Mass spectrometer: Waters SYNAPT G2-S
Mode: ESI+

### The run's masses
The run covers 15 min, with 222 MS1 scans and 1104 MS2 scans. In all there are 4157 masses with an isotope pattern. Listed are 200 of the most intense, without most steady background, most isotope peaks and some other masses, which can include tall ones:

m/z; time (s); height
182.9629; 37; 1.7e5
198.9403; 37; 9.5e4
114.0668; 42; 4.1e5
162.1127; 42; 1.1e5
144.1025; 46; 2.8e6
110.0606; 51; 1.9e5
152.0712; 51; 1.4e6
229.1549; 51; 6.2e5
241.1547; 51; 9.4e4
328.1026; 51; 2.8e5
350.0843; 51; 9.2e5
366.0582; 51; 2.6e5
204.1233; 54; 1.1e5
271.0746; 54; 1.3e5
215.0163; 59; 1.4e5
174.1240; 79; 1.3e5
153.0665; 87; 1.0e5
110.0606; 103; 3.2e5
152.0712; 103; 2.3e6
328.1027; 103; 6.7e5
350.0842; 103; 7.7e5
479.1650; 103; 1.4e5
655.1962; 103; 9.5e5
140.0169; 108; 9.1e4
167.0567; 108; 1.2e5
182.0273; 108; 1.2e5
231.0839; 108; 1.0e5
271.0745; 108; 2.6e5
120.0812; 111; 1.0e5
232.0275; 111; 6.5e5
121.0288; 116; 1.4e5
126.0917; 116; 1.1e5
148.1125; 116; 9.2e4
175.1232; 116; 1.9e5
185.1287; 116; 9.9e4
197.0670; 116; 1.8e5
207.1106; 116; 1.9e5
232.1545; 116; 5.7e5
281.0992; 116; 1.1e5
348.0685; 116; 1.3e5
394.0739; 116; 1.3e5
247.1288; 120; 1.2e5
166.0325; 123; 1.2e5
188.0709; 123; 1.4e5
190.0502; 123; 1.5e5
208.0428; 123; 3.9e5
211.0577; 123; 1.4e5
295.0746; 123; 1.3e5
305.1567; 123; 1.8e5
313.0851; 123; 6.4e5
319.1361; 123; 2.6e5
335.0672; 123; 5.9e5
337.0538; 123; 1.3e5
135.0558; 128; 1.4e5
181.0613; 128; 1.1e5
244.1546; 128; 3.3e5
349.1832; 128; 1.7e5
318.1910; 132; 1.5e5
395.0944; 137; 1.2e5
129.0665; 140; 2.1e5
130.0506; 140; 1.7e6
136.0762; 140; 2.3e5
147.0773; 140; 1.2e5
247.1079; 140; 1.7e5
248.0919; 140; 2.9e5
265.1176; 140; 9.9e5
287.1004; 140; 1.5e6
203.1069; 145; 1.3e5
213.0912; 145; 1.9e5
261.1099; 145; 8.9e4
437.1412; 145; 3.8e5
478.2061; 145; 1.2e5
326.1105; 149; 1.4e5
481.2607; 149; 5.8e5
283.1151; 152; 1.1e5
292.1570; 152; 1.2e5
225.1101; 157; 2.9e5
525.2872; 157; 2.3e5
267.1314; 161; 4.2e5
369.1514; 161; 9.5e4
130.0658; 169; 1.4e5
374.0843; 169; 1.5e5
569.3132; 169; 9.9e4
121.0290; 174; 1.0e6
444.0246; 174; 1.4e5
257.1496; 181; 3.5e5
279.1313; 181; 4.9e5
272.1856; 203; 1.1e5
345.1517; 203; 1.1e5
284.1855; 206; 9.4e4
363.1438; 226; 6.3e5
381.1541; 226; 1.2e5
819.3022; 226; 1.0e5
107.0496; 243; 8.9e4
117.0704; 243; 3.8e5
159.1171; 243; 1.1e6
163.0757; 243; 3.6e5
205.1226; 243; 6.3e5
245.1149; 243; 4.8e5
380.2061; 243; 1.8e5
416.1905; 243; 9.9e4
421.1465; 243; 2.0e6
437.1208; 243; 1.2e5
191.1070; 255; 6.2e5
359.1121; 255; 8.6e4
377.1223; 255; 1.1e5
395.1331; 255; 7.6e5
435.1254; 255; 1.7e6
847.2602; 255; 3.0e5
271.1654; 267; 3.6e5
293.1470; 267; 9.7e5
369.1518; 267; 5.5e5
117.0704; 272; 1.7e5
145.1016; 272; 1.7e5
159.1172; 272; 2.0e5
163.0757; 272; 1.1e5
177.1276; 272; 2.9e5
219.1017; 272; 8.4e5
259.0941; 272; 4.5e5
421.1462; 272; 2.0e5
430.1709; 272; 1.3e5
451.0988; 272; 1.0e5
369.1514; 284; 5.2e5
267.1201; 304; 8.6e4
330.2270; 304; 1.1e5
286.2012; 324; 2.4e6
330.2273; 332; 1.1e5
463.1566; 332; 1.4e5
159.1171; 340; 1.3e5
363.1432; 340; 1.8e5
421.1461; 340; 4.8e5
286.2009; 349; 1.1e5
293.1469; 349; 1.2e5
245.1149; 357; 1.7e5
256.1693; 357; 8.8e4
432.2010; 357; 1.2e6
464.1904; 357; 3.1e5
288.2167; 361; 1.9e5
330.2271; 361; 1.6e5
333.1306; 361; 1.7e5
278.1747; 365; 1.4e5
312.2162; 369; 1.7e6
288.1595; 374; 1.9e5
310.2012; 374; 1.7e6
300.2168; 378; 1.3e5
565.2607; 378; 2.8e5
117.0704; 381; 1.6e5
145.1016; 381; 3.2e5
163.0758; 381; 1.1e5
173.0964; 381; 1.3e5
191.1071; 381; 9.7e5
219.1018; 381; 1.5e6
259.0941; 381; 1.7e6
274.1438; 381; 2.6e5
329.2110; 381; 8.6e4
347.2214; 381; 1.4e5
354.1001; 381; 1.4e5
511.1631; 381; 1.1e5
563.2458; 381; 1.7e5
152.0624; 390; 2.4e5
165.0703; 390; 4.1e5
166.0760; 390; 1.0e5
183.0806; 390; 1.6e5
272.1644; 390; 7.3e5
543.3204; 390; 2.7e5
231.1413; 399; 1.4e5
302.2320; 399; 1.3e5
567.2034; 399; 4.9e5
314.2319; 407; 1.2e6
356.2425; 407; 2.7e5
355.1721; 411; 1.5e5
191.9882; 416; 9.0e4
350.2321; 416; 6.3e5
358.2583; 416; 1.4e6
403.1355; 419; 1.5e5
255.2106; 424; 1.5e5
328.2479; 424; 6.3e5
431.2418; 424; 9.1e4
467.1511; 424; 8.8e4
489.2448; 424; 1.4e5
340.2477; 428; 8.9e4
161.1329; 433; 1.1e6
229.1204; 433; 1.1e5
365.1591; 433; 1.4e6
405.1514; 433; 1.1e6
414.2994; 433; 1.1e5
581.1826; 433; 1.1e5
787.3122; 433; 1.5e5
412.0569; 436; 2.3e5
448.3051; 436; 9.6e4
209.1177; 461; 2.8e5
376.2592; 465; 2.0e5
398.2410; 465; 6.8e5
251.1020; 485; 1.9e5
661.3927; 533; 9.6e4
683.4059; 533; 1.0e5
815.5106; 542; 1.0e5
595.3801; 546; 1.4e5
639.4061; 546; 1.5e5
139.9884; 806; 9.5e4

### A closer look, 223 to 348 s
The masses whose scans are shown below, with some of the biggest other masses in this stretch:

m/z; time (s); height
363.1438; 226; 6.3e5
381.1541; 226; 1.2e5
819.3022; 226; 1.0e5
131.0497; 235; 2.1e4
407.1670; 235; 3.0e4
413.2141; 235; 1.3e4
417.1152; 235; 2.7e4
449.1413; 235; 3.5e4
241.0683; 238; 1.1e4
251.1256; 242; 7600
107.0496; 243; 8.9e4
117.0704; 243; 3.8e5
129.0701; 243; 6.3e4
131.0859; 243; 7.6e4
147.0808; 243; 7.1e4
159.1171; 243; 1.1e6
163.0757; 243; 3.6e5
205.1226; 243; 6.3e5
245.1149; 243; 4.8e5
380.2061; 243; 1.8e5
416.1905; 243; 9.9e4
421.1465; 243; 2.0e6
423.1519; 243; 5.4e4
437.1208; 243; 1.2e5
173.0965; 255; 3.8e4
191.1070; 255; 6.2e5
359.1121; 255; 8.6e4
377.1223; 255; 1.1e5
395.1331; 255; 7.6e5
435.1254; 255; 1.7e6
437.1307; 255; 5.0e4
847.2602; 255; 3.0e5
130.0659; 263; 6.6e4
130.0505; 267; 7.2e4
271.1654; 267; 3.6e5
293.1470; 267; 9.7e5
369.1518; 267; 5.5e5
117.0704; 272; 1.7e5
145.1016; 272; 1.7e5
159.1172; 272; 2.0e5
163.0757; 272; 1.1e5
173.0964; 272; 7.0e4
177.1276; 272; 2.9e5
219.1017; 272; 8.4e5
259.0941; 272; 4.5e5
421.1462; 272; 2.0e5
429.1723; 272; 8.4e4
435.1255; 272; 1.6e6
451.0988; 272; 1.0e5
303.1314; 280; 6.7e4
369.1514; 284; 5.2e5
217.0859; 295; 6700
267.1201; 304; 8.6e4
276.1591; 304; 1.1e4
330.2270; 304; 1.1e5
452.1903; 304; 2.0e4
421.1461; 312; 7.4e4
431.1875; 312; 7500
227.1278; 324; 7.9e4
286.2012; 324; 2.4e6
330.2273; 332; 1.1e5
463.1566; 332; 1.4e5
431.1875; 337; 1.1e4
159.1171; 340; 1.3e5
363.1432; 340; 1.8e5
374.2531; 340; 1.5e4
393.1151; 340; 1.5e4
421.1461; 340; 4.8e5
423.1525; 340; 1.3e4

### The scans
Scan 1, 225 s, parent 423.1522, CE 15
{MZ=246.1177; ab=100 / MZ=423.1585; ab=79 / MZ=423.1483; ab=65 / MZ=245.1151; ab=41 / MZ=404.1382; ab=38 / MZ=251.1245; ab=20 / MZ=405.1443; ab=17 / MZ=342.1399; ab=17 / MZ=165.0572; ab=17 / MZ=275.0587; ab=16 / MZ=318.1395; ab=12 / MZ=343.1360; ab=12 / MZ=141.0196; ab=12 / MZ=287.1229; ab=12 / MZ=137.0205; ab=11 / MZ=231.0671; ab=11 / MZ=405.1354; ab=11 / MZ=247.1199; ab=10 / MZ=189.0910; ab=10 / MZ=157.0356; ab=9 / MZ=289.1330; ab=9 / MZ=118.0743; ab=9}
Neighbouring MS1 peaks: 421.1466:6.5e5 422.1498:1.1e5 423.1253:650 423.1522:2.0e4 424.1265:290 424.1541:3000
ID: Tentative composition C19H26NaO9+. What was isolated is the M+2 isotope of that ion.

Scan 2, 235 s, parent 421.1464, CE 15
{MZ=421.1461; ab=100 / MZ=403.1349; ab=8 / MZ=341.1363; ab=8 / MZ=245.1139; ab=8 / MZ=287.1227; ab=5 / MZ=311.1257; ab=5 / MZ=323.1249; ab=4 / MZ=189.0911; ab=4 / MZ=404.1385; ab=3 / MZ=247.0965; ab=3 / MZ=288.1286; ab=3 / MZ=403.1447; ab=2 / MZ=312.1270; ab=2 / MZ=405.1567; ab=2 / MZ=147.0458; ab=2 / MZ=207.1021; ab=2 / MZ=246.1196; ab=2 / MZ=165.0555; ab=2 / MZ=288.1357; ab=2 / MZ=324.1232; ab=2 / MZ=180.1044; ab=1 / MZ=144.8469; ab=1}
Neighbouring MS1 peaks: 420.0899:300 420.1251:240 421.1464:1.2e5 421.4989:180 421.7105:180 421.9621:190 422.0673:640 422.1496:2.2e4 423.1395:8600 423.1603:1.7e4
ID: Likely formula C19H26O9 ([M+Na]+, ion C19H26NaO9+). This ion alone may not settle the call.
Peak assignments:
  421.1461 = C19H26NaO9+ precursor
  403.1349 = C19H24NaO8+ (H2O lost)
  341.1363 = C18H22NaO5+ (CH4O4 lost)
  311.1257 = C17H20NaO4+ (C2H6O5 lost)
  245.1139 = C13H18NaO3+ (C6H8O6 lost)
  207.1021 = C12H15O3+
  189.0911 = C12H13O2+
  165.0555 = C9H9O3+

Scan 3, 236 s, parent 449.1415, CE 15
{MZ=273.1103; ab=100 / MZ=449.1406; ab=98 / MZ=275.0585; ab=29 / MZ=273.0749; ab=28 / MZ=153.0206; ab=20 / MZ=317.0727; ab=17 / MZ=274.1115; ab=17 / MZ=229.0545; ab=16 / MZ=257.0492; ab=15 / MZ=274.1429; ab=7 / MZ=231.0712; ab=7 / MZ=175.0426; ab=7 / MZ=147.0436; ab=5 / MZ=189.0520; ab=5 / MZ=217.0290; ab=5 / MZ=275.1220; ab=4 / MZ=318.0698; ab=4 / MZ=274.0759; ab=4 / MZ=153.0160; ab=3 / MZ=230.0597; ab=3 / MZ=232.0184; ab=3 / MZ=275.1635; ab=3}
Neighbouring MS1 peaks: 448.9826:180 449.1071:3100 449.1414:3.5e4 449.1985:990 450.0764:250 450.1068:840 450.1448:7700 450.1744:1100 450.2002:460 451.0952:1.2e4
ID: Likely formula C20H26O10 ([M+Na]+, ion C20H26NaO10+). This scan alone may not settle the call.
Peak assignments:
  449.1406 = C20H26NaO10+ precursor
  273.1103 = C14H18NaO4+ (C6H8O6 lost)
  257.0492 = C7H13O10+ (C13H13Na lost)
  231.0712 = C6H15O9+
  229.0545 = C6H13O9+
  189.0520 = C9H10NaO3+
  147.0436 = C9H7O2+

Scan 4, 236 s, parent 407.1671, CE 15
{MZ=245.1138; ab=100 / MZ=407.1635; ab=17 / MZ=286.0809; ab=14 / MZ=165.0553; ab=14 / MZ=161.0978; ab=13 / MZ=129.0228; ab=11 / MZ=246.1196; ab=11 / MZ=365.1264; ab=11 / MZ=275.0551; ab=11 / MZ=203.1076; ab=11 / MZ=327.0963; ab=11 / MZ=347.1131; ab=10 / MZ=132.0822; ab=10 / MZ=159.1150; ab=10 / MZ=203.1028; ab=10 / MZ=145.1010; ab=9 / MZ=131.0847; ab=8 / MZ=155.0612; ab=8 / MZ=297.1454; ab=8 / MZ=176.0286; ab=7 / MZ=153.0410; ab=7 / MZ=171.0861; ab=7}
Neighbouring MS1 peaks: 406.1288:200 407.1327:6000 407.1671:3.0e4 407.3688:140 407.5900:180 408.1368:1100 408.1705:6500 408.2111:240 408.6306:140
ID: Precursor loses C6H10O5 to 245.1138.

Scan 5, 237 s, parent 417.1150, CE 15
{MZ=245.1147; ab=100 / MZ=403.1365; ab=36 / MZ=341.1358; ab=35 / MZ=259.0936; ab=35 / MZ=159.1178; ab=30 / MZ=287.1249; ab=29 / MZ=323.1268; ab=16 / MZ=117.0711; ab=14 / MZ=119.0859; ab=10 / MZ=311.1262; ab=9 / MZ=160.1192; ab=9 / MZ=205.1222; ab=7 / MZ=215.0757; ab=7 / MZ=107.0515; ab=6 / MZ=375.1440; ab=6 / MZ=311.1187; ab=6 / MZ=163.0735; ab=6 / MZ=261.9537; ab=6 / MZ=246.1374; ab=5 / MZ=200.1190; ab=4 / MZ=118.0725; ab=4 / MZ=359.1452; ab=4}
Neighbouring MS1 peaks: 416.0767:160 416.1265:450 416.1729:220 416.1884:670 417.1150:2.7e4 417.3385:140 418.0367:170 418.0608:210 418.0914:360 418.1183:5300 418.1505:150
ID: Tentative composition C19H22NaO9+. This ion alone may not settle the call.
Peak assignments:
  311.1262 = C17H20NaO4+ (C2H2O5 lost)
  287.1249 = C15H20NaO4+ (C4H2O5 lost)
  259.0936 = C13H16NaO4+ (C6H6O5 lost)
  245.1147 = C13H18NaO3+ (C6H4O6 lost)
  215.0757 = C6H15O8+
  205.1222 = C13H17O2+
  163.0735 = C8H12NaO2+
  159.1178 = C12H15+
  119.0859 = C9H11+
  117.0711 = C9H9+

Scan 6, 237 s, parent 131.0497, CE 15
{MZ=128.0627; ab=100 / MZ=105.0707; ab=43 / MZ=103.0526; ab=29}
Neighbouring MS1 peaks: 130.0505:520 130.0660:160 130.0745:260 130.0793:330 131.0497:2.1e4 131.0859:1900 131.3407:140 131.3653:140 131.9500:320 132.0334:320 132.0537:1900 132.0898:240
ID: The ion is C9H7O+. This scan alone may not settle the call. Some main peaks are unassigned, so the spectrum may be mixed.

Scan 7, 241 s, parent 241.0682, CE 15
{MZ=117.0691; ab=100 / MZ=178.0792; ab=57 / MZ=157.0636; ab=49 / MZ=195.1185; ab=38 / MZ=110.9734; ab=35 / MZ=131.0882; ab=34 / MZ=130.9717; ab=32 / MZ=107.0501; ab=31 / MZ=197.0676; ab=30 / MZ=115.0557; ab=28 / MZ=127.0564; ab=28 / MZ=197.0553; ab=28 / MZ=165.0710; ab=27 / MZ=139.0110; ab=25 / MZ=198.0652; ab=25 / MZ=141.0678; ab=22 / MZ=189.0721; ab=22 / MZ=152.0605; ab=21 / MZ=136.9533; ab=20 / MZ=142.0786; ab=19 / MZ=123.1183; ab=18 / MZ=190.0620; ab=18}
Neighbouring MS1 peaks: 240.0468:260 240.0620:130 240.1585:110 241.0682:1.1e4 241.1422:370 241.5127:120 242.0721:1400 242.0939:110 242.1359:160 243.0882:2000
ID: Candidate ion formulas, none certain: C15H13OS+ 0.60. Top candidate: [M+H]+ of C15H12OS. Under C15H13OS+: fragment formulas: 165.0710 C13H9+, 157.0636 C11H9O+, 117.0691 C9H9+, 115.0557 C9H7+, 107.0501 C7H7O+.

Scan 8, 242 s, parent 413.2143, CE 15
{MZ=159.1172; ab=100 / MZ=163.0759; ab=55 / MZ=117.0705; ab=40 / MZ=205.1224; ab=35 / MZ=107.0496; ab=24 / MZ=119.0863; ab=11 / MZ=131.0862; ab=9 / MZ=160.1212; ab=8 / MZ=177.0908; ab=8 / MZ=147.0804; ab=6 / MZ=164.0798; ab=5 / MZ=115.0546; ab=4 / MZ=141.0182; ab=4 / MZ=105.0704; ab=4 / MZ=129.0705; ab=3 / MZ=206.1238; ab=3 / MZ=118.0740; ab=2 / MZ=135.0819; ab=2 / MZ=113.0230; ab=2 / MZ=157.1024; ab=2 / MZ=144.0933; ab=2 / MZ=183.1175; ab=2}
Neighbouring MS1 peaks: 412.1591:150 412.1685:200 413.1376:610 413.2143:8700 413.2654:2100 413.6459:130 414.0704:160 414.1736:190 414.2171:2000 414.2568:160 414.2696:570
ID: Fragments with one fitting formula: 159.1172 C12H15+, 131.0862 C10H11+, 119.0863 C9H11+, 117.0705 C9H9+.

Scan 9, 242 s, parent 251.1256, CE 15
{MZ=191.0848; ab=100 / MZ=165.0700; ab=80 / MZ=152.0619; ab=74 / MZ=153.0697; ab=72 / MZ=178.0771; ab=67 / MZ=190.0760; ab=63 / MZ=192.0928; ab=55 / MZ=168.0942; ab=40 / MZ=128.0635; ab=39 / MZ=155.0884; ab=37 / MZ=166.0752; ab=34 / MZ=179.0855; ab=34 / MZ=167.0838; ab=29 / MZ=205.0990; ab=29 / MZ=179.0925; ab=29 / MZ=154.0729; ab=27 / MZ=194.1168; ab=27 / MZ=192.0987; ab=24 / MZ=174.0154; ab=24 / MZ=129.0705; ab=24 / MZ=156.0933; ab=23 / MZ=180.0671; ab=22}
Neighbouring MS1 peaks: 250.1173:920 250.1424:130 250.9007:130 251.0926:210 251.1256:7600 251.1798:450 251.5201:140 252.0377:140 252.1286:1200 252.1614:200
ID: Tentative composition C14H19O4+. This ion alone may not settle the call. Some main peaks are unassigned, so the spectrum may be mixed.

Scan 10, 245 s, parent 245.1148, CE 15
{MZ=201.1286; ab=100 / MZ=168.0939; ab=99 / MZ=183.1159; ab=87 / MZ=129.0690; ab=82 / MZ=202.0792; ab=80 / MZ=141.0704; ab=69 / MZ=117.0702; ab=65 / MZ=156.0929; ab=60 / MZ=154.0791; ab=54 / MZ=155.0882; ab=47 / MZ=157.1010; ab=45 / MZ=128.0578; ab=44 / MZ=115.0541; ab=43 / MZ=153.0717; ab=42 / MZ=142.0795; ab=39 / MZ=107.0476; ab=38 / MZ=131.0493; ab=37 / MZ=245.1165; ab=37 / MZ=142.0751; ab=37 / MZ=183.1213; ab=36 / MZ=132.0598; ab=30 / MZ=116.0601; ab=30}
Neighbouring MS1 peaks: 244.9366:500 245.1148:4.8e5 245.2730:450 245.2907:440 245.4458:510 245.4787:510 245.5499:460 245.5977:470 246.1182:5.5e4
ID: Elutes with scan 2, which has this ion among its fragments, so it may be a piece formed before the scan. Without that clue: Tentative composition C13H18NaO3+. This ion alone may not settle the call.
Peak assignments:
  245.1165 = C13H18NaO3+ precursor
  157.1010 = C12H13+
  141.0704 = C11H9+
  131.0493 = C9H7O+
  117.0702 = C9H9+ (C4H9NaO3 lost)
  115.0541 = C9H7+
  107.0476 = C5H8NaO+ (C8H10O2 lost)

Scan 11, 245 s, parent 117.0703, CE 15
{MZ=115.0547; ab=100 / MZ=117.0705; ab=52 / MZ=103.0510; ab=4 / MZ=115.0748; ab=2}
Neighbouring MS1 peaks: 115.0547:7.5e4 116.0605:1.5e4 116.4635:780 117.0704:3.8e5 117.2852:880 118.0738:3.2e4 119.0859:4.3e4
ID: Tentative composition C9H9+.

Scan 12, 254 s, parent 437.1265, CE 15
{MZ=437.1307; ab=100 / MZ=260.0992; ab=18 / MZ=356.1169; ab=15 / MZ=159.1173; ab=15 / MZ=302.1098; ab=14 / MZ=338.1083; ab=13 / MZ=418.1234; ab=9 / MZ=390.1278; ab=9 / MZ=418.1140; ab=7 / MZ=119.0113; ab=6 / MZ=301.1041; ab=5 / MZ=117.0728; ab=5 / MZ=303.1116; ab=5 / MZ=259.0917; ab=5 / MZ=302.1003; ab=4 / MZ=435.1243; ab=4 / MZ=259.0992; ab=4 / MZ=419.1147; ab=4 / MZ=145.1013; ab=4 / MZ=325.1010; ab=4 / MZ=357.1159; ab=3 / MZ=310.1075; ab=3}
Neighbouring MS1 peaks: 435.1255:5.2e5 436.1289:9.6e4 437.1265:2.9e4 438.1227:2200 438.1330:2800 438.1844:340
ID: Candidate ion formulas, none certain: C22H21N4O4S+ 0.20. Precursor loses H2O to 419.1147. Fragments with one fitting formula: 159.1173 C12H15+, 145.1013 C11H13+.

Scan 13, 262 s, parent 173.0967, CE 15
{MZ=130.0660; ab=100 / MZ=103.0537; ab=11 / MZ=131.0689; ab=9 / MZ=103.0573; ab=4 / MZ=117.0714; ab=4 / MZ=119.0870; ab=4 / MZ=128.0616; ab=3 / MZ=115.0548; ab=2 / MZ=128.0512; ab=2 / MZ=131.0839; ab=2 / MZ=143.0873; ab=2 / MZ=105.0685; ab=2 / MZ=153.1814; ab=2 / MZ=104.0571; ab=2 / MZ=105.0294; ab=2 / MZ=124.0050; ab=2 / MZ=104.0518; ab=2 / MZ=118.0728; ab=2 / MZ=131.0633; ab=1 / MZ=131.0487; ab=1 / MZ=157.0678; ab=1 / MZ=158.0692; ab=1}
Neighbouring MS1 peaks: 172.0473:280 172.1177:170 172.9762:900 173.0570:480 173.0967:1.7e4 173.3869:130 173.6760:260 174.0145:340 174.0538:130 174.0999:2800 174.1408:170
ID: Tentative composition C12H13O+. This ion alone may not settle the call. Some main peaks are unassigned, so the spectrum may be mixed.

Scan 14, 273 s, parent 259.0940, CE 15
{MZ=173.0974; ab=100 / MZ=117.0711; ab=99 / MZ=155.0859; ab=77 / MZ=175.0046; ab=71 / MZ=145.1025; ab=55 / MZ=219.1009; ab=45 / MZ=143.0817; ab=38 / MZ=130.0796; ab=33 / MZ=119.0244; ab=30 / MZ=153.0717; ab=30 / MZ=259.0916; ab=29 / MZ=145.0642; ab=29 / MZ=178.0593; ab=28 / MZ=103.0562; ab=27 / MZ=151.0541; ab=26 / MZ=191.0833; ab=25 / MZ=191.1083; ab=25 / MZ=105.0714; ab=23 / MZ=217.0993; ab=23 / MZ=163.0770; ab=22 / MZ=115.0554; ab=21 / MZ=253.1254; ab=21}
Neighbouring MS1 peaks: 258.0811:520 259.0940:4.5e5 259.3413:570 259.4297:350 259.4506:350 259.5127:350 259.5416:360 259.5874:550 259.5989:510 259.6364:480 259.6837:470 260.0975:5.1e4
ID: The ion is C13H16NaO4+. This ion alone may not settle the call.
Peak assignments:
  259.0916 = C13H16NaO4+ precursor
  191.1083 = C12H15O2+ (CHNaO2 lost)
  173.0974 = C12H13O+ (CH3NaO3 lost)
  155.0859 = C12H11+
  151.0541 = C12H7+
  145.1025 = C11H13+ (C2H3NaO4 lost)
  145.0642 = C10H9O+ (C3H7NaO3 lost)
  117.0711 = C9H9+ (C4H7NaO4 lost)
  115.0554 = C9H7+ (C4H9NaO4 lost)
  105.0714 = C8H9+ (C5H7NaO4 lost)

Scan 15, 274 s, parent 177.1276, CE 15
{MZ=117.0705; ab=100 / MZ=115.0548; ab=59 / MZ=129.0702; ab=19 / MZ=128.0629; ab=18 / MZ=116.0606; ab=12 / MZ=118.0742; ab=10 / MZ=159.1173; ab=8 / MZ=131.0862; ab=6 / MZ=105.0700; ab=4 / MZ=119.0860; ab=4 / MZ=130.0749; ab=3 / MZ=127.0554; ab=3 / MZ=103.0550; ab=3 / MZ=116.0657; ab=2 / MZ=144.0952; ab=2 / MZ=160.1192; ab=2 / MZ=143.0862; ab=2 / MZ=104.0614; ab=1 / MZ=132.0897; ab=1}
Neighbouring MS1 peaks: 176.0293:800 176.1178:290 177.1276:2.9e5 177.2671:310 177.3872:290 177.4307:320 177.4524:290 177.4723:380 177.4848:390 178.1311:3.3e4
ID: The ion is C12H17O+.
Peak assignments:
  159.1173 = C12H15+ (H2O lost)
  131.0862 = C10H11+ (C2H6O lost)
  129.0702 = C10H9+
  117.0705 = C9H9+ (C3H8O lost)
  115.0548 = C9H7+
  105.0700 = C8H9+ (C4H8O lost)

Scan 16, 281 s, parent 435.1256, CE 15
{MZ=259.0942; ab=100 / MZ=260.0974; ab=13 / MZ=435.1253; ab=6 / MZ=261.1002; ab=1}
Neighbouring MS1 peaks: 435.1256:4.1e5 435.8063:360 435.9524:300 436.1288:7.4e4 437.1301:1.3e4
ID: Likely formula C19H24O10 ([M+Na]+, ion C19H24NaO10+). This ion alone may not settle the call.
Peak assignments:
  435.1253 = C19H24NaO10+ precursor
  259.0942 = C13H16NaO4+ (C6H8O6 lost)

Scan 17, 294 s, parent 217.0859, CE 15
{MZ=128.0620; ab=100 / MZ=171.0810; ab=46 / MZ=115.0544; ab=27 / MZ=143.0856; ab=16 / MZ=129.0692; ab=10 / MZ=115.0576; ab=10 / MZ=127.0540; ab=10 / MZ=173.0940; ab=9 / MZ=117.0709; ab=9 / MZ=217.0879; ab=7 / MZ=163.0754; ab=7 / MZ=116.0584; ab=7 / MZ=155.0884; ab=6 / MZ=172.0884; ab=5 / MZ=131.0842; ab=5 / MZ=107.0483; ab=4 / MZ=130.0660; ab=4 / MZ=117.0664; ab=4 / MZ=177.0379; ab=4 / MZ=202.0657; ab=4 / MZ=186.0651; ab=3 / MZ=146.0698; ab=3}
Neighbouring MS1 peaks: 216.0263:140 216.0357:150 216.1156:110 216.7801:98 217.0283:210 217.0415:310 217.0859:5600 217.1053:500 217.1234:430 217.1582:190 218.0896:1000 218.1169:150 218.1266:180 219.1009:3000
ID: The ion is C13H13O3+.
Peak assignments:
  217.0879 = C13H13O3+ precursor
  171.0810 = C12H11O+ (CH2O2 lost)
  163.0754 = C10H11O2+ (C3H2O lost)
  143.0856 = C11H11+ (C2H2O3 lost)
  131.0842 = C10H11+ (C3H2O3 lost)
  129.0692 = C10H9+ (C3H4O3 lost)
  127.0540 = C10H7+ (C3H6O3 lost)
  117.0709 = C9H9+ (C4H4O3 lost)
  115.0544 = C9H7+ (C4H6O3 lost)
  107.0483 = C7H7O+ (C6H6O2 lost)

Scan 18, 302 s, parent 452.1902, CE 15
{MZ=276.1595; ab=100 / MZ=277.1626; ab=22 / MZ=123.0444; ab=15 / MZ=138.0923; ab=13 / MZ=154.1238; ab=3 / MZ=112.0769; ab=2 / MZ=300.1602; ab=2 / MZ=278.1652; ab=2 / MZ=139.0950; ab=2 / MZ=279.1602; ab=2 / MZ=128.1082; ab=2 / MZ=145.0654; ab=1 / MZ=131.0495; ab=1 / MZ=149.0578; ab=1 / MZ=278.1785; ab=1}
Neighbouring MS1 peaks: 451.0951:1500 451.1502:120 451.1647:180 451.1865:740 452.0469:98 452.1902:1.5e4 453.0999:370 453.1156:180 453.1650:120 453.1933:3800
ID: Likely formula C22H29NO9 ([M+H]+, ion C22H30NO9+). Likely class: Organooxygen compounds.
Peak assignments:
  276.1595 = C16H22NO3+ (C6H8O6 lost)
  138.0923 = C8H12NO+
  123.0444 = C7H7O2+
Structure candidates for C22H29NO9 [M+H]+, most likely first:
  O=C(O)C1OC(Oc2cc(CCC=CC(=O)N3CCCCC3)ccc2O)C(O)C(O)C1O (in silico): 8%
  O=C(O)C1OC(Oc2ccc(CCC=CC(=O)N3CCCCC3)cc2O)C(O)C(O)C1O (in silico): 3%
  not listed: 89%

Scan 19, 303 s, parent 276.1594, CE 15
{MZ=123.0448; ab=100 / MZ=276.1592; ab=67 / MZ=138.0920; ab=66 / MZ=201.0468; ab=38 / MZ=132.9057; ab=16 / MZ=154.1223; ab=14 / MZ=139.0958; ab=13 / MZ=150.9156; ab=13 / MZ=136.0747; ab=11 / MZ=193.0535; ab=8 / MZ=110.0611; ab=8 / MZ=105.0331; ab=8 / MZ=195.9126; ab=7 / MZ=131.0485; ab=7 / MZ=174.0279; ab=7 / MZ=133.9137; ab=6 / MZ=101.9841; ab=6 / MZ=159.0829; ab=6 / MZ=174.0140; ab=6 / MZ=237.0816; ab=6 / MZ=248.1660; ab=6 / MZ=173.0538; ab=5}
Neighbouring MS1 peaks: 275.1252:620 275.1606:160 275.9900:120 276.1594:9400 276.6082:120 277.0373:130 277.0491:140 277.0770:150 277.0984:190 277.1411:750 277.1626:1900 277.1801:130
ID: Appears at about the same time as scan 18, which has this ion among its fragments, so it may be a piece broken off in the ion source. Going by this scan only: The ion is C16H22NO3+.
Peak assignments:
  276.1592 = C16H22NO3+ precursor
  248.1660 = C15H22NO2+ (CO lost)
  154.1223 = C9H16NO+ (C7H6O2 lost)
  138.0920 = C8H12NO+ (C8H10O2 lost)
  136.0747 = C8H10NO+ (C8H12O2 lost)
  131.0485 = C9H7O+ (C7H15NO2 lost)
  123.0448 = C7H7O2+ (C9H15NO lost)
  110.0611 = C6H8NO+ (C10H14O2 lost)
  105.0331 = C7H5O+ (C9H17NO2 lost)

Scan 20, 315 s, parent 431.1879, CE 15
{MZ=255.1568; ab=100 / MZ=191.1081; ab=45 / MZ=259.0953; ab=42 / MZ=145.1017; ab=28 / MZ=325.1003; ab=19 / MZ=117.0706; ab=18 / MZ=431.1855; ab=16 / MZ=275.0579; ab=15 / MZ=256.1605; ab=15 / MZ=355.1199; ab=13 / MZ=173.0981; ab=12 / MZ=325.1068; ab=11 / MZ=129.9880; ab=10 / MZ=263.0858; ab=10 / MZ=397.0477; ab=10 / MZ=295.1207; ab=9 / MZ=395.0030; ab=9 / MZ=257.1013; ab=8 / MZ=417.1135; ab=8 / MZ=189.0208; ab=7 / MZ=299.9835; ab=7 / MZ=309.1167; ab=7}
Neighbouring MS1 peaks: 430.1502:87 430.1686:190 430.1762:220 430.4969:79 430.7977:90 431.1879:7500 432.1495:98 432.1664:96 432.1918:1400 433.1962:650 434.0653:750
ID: Precursor loses C6H8O6 to 255.1568. Fragments with one fitting formula: 145.1017 C11H13+, 117.0706 C9H9+.

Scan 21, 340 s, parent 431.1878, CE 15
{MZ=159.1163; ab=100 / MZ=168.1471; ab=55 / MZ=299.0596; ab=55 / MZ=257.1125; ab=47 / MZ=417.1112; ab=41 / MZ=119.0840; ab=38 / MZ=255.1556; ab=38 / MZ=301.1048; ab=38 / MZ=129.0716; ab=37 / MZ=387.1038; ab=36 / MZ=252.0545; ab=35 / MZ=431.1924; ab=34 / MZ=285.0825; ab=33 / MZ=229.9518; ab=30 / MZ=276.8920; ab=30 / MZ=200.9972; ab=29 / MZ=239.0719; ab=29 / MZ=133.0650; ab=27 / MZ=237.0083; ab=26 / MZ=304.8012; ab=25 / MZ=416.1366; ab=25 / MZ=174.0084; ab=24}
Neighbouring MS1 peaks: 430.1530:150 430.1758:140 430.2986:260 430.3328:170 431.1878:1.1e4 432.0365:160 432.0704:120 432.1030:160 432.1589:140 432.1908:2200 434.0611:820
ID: Precursor loses C6H8O6 to 255.1556.

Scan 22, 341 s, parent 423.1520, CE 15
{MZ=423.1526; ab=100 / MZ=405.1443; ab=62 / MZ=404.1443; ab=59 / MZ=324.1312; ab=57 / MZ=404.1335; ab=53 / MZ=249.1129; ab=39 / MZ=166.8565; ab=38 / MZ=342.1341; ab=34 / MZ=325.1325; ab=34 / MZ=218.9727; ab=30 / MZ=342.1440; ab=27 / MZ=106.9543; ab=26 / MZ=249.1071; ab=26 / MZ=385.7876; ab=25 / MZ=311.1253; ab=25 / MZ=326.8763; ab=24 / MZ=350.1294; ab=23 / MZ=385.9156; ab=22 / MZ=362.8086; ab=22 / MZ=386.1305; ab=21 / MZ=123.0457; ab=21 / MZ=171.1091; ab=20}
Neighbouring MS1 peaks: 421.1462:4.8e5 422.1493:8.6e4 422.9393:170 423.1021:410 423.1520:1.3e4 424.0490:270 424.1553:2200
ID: Tentative composition C19H26NaO9+. What was isolated is the M+2 isotope of that ion.

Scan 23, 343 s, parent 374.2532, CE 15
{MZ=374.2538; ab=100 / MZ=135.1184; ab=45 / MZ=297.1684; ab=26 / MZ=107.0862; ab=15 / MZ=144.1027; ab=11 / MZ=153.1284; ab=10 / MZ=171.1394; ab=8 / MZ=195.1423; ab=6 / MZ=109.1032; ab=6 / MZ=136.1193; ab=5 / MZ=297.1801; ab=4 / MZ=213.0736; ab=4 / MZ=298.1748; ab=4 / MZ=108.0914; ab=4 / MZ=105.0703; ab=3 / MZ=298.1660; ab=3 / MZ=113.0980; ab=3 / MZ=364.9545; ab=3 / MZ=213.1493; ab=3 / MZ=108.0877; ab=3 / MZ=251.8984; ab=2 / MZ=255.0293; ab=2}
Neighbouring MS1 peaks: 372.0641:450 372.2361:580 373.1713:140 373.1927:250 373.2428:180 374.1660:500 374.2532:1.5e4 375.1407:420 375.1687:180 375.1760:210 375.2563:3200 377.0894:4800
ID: Likely formula C19H35NO6 ([M+H]+, ion C19H36NO6+). This scan alone may not settle the call.
Peak assignments:
  374.2538 = C19H36NO6+ precursor
  297.1684 = C16H25O5+
  213.1493 = C12H21O3+ (C7H15NO3 lost)
  171.1394 = C10H19O2+
  153.1284 = C10H17O+
  144.1027 = C7H14NO2+
  107.0862 = C8H11+
  105.0703 = C8H9+

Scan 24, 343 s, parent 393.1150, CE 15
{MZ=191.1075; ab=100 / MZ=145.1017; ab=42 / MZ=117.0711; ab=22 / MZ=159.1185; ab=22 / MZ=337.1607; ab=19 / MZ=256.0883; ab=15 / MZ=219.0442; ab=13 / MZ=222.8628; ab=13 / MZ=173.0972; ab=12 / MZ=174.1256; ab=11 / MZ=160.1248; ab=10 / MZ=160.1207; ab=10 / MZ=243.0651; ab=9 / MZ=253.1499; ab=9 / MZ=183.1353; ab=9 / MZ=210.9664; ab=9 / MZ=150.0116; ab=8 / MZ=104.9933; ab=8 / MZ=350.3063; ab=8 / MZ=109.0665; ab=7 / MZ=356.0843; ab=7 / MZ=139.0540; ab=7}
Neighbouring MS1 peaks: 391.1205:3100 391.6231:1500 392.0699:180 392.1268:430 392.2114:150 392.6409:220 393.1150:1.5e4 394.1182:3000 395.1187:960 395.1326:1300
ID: Fragments with one fitting formula: 145.1017 C11H13+, 117.0711 C9H9+.

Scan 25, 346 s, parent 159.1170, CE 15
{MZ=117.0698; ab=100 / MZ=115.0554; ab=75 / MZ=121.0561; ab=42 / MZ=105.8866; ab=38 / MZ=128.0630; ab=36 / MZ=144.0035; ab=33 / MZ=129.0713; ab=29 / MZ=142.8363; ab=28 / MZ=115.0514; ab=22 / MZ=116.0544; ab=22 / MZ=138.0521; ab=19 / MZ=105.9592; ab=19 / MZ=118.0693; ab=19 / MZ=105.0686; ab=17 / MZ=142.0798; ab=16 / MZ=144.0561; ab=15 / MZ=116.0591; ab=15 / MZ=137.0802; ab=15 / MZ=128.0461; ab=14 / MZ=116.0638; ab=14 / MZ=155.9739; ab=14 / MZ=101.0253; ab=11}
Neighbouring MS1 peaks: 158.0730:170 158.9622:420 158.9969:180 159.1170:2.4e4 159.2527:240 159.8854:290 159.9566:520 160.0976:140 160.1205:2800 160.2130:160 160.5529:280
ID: Tentative composition C12H15+. Some main peaks are unassigned, so the spectrum may be mixed.

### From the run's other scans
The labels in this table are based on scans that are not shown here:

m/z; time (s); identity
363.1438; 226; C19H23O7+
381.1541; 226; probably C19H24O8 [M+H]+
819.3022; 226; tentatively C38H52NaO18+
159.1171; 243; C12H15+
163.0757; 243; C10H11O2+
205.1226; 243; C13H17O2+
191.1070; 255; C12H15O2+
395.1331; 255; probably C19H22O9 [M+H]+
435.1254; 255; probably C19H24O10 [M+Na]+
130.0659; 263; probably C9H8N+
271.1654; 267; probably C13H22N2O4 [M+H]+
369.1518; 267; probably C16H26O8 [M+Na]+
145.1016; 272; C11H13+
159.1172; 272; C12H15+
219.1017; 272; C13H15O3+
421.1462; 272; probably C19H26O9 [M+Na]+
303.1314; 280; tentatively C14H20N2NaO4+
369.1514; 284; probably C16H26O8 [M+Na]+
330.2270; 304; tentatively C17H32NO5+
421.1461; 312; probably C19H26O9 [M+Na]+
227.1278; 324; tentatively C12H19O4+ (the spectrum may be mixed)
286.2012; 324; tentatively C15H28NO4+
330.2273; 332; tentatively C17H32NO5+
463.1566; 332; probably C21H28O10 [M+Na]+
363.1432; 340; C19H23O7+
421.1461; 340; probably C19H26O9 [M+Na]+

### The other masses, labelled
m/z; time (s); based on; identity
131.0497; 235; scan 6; probably C9H7O+ (the spectrum may be mixed)
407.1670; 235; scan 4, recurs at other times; unknown (perhaps background, or a peak's tail)
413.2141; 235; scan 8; unknown
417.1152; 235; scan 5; tentatively C19H22NaO9+
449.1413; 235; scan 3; probably C20H26O10 [M+Na]+
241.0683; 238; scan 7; unknown
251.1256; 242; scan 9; tentatively C14H19O4+ (the spectrum may be mixed)
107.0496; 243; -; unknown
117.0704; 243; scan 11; tentatively C9H9+
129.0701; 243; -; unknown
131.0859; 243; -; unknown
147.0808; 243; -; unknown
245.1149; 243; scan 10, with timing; C13H18NaO3+, probably an in-source fragment of the molecule that gives 421.1465 (C19H26O9)
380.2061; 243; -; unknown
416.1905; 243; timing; probably [M+NH4]+ of the molecule that gives 421.1465 (C19H26O9)
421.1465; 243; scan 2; probably C19H26O9 [M+Na]+
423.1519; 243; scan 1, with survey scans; probably an isotope peak of 421.1465
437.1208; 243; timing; probably [M+K]+ of the molecule that gives 421.1465 (C19H26O9)
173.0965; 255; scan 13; tentatively C12H13O+ (the spectrum may be mixed)
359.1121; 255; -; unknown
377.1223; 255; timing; probably [M+H-H2O]+ of the molecule that gives 395.1331 (C19H22O9)
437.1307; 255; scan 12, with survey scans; probably an isotope peak of 435.1254
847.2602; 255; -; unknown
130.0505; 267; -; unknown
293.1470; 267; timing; probably [M+Na]+ of the molecule that gives 271.1654 (C13H22N2O4)
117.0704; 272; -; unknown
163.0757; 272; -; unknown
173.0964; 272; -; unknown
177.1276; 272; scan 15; C12H17O+
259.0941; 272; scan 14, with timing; C13H16NaO4+, probably an in-source fragment of the molecule that gives 435.1255 (C19H24O10)
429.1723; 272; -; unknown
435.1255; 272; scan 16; probably C19H24O10 [M+Na]+
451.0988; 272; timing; probably [M+K]+ of the molecule that gives 435.1255 (C19H24O10)
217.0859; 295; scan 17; C13H13O3+
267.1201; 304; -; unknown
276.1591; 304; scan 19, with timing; C16H22NO3+, probably an in-source fragment of the molecule that gives 452.1903 (C22H29NO9)
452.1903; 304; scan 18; probably C22H29NO9 [M+H]+
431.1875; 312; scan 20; unknown
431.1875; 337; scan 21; unknown
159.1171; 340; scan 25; tentatively C12H15+ (the spectrum may be mixed)
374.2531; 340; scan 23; probably C19H35NO6 [M+H]+
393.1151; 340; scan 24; unknown
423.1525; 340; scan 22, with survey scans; probably an isotope peak of 421.1461

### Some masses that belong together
- At 243 s, 4 masses probably come from one molecule, C19H26O9: 421.1465 [M+Na]+, 416.1905 [M+NH4]+, 437.1208 [M+K]+ and 245.1149 fragment.
- At 255 s, 2 masses probably come from one molecule, C19H22O9: 395.1331 [M+H]+ and 377.1223 [M+H-H2O]+.
- At 267 s, 2 masses probably come from one molecule, C13H22N2O4: 271.1654 [M+H]+ and 293.1470 [M+Na]+.
- At 272 s, 3 masses probably come from one molecule, C19H24O10: 435.1255 [M+Na]+, 451.0988 [M+K]+ and 259.0941 fragment.
- At 304 s, 2 masses probably come from one molecule, C22H29NO9: 452.1903 [M+H]+ and 276.1591 fragment.